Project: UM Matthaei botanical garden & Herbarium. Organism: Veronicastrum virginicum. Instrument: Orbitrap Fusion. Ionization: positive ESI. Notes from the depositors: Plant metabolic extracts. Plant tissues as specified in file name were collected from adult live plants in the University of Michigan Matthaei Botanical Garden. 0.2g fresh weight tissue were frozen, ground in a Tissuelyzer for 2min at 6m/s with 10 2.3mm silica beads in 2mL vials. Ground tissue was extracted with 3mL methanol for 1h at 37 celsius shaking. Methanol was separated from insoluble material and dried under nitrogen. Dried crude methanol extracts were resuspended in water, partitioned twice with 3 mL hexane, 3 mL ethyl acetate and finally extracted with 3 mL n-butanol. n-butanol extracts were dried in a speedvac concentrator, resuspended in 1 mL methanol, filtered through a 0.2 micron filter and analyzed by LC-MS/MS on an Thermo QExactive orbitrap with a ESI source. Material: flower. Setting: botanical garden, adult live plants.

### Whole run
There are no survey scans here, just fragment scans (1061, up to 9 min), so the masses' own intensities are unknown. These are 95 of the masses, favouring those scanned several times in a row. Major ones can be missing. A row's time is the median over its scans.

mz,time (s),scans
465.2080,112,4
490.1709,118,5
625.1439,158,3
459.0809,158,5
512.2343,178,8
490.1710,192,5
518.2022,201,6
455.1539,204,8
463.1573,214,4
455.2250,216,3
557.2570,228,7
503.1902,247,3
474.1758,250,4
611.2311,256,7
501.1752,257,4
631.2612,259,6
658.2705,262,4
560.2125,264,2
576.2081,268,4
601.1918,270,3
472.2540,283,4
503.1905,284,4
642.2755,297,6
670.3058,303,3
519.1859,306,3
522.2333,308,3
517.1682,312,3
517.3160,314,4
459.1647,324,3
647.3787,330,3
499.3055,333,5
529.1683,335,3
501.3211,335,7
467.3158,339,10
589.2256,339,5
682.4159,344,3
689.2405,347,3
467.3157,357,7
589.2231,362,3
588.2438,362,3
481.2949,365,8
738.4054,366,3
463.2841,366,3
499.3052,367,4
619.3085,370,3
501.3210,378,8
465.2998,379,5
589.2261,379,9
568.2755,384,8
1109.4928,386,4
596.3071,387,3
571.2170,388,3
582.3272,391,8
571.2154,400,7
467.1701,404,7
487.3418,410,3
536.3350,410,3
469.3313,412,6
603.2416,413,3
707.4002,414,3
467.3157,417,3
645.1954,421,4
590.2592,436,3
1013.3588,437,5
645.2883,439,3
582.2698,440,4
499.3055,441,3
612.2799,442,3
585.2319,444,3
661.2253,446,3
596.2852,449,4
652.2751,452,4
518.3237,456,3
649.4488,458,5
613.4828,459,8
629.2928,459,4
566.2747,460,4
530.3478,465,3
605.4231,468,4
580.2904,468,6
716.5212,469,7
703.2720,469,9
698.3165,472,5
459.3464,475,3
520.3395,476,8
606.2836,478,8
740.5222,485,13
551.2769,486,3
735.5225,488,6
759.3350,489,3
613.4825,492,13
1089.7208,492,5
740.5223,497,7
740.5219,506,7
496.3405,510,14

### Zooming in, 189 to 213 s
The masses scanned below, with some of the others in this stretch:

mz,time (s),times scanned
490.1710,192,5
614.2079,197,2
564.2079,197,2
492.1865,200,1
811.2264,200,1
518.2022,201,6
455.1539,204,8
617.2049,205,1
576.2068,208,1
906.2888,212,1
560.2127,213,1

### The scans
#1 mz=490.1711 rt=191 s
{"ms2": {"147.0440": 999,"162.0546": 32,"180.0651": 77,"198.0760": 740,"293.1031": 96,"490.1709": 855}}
Tentative composition C24H28NO10+. (p = 0.83).
Assigned peaks: 147.0440 C9H7O2+; 180.0651 C9H10NO3+; 198.0760 C9H12NO4+; 293.1031 C15H17O6+ (loss of C9H11NO4); 490.1709 C24H28NO10+ precursor

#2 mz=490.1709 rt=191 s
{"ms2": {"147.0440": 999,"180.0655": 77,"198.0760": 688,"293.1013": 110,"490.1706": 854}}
Tentative composition C24H28NO10+. (p = 0.83).
Assigned peaks: 147.0440 C9H7O2+; 180.0655 C9H10NO3+; 198.0760 C9H12NO4+; 293.1013 C15H17O6+ (loss of C9H11NO4); 490.1706 C24H28NO10+ precursor

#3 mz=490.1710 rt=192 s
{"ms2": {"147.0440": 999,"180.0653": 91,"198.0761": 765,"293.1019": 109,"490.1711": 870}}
Tentative composition C24H28NO10+. (p = 0.83).
Assigned peaks: 147.0440 C9H7O2+; 180.0653 C9H10NO3+; 198.0761 C9H12NO4+; 293.1019 C15H17O6+ (loss of C9H11NO4); 490.1711 C24H28NO10+ precursor

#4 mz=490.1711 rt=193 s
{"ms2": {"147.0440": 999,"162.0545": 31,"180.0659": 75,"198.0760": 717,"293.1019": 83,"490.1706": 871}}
Tentative composition C24H28NO10+. (p = 0.83).
Assigned peaks: 147.0440 C9H7O2+; 180.0659 C9H10NO3+; 198.0760 C9H12NO4+; 293.1019 C15H17O6+ (loss of C9H11NO4); 490.1706 C24H28NO10+ precursor

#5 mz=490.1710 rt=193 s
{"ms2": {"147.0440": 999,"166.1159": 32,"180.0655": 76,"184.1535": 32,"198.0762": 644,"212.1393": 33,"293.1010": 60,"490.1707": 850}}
Tentative composition C24H28NO10+. (p = 0.83).
Assigned peaks: 147.0440 C9H7O2+; 180.0655 C9H10NO3+; 198.0762 C9H12NO4+; 293.1010 C15H17O6+ (loss of C9H11NO4); 490.1707 C24H28NO10+ precursor

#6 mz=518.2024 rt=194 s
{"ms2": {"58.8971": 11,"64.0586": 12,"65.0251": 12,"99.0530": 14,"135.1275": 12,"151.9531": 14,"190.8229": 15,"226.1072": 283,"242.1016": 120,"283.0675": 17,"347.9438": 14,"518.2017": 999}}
Tentative formulas, best first: C26H32NO10+, score 0.68. If C26H32NO10+: peaks explained: 283.0675 C9H15O10+, 242.1016 C11H16NO5+, 226.1072 C11H16NO4+. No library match.

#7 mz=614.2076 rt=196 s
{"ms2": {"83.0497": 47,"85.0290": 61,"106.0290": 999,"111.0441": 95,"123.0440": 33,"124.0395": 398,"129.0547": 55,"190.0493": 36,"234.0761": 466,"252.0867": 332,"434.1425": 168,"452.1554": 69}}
Ion C27H36NO15+, likely [M+H]+ of C27H35NO15; structure open. (p = 0.86).
Assigned peaks: 83.0497 C5H7O+; 85.0290 C4H5O2+; 106.0290 C6H4NO+; 111.0441 C6H7O2+; 124.0395 C6H6NO2+; 129.0547 C6H9O3+; 234.0761 C12H12NO4+; 252.0867 C12H14NO5+; 434.1425 C18H26O12+•; 452.1554 C21H26NO10+ (loss of C6H10O5)

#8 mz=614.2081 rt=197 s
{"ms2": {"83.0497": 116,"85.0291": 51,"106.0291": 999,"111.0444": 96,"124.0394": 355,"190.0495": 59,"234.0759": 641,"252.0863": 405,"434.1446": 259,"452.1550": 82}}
Ion C27H36NO15+, likely [M+H]+ of C27H35NO15; structure open. (p = 0.86). Class: Organooxygen compounds.
Assigned peaks: 83.0497 C5H7O+; 85.0291 C4H5O2+; 106.0291 C6H4NO+; 111.0444 C6H7O2+; 124.0394 C6H6NO2+; 190.0495 C10H8NO3+; 234.0759 C12H12NO4+; 252.0863 C12H14NO5+; 434.1446 C21H24NO9+ (loss of C6H12O6); 452.1550 C21H26NO10+ (loss of C6H10O5)

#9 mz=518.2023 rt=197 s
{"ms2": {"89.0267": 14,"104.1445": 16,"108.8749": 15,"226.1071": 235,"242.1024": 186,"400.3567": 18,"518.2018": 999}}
Tentative formulas, best first: C26H32NO10+, score 0.63. If C26H32NO10+: assigned ions: 242.1024 C11H16NO5+, 226.1071 C11H16NO4+. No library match.

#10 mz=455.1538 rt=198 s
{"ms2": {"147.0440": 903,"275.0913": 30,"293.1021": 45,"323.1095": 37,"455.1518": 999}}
Tentative composition C19H28NaO11+. This ion alone may not settle the call. (p = 0.55).
Assigned peaks: 147.0440 C9H7O2+; 293.1021 C15H17O6+; 323.1095 C14H20NaO7+ (loss of C5H8O4); 455.1518 C19H28NaO11+ precursor

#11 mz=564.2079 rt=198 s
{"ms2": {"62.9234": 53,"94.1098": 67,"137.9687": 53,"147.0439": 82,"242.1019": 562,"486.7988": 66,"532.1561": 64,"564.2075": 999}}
Tentative composition C27H34NO12+. This scan alone may not settle the call. (p = 0.74).
Assigned peaks: 147.0439 C9H7O2+; 242.1019 C11H16NO5+; 532.1561 C26H28O12+•; 564.2075 C27H34NO12+ precursor

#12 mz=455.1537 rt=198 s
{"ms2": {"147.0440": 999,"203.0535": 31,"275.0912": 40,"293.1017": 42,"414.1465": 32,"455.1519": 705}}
Tentative composition C19H28NaO11+. This ion alone may not settle the call. (p = 0.54).
Assigned peaks: 147.0440 C9H7O2+; 455.1519 C19H28NaO11+ precursor

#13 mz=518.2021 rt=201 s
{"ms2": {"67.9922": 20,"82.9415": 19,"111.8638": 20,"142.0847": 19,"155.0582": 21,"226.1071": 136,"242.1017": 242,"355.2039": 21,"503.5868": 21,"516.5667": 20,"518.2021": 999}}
Tentative composition C24H33NNaO10+. This ion alone may not settle the call. (p = 0.51).
Assigned peaks: 142.0847 C5H13NNaO2+; 226.1071 C11H16NO4+; 518.2021 C24H33NNaO10+ precursor

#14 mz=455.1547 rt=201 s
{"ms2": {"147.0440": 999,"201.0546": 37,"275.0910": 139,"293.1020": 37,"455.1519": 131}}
Formula only (level 4): ion C21H27O11+; adduct uncertain.
Assigned peaks: 147.0440 C9H7O2+; 275.0910 C15H15O5+ (loss of C6H12O6); 455.1519 C21H27O11+ precursor

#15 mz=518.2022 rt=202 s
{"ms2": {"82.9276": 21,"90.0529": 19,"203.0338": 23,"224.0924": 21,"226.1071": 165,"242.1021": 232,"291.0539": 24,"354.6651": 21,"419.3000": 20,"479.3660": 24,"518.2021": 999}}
Tentative formulas, best first: C26H32NO10+, score 0.64. If C26H32NO10+: assigned product ions: 242.1021 C11H16NO5+, 226.1071 C11H16NO4+, 224.0924 C11H14NO4+, 203.0338 C11H7O4+. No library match.

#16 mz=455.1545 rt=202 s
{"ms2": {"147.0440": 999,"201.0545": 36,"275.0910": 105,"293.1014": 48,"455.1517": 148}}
Precursor ion composition C21H27O11+; no structure assigned.
Assigned peaks: 147.0440 C9H7O2+; 275.0910 C15H15O5+ (loss of C6H12O6); 293.1014 C15H17O6+ (loss of C6H10O5); 455.1517 C21H27O11+ precursor

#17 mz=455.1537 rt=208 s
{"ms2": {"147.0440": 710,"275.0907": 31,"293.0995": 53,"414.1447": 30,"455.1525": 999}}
Tentative formulas, best first: C19H28NaO11+, score 0.13; C20H24N4NaO7+, score 0.12. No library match.

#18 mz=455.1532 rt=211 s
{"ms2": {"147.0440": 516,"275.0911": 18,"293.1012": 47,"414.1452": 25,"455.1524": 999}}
Tentative formulas, best first: C25H27O6S+, score 0.13; C20H24N4NaO7+, score 0.11. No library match.

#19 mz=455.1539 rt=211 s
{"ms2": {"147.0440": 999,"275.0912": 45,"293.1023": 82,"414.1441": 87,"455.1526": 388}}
Tentative composition C21H27O11+. (p = 0.86).
Candidates for C21H26O11 [M+H]+, with the chance of each: O=C(C=Cc1ccc(O)cc1)OC1C(O)C=CC(OC2OC(CO)C(O)C(O)C2O)C1O (in silico): 13%; something else: 87%
Assigned peaks: 147.0440 C9H7O2+; 275.0912 C15H15O5+ (loss of C6H12O6); 293.1023 C15H17O6+ (loss of C6H10O5); 455.1526 C21H27O11+ precursor

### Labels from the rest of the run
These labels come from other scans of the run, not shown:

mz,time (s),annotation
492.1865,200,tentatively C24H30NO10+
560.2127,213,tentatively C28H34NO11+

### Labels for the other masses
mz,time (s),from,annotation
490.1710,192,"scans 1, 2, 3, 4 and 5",tentatively C24H28NO10+
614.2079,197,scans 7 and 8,probably C27H35NO15 [M+H]+
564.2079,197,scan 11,tentatively C27H34NO12+
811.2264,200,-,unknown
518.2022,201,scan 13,tentatively C24H33NNaO10+
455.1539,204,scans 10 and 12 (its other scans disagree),tentatively C19H28NaO11+
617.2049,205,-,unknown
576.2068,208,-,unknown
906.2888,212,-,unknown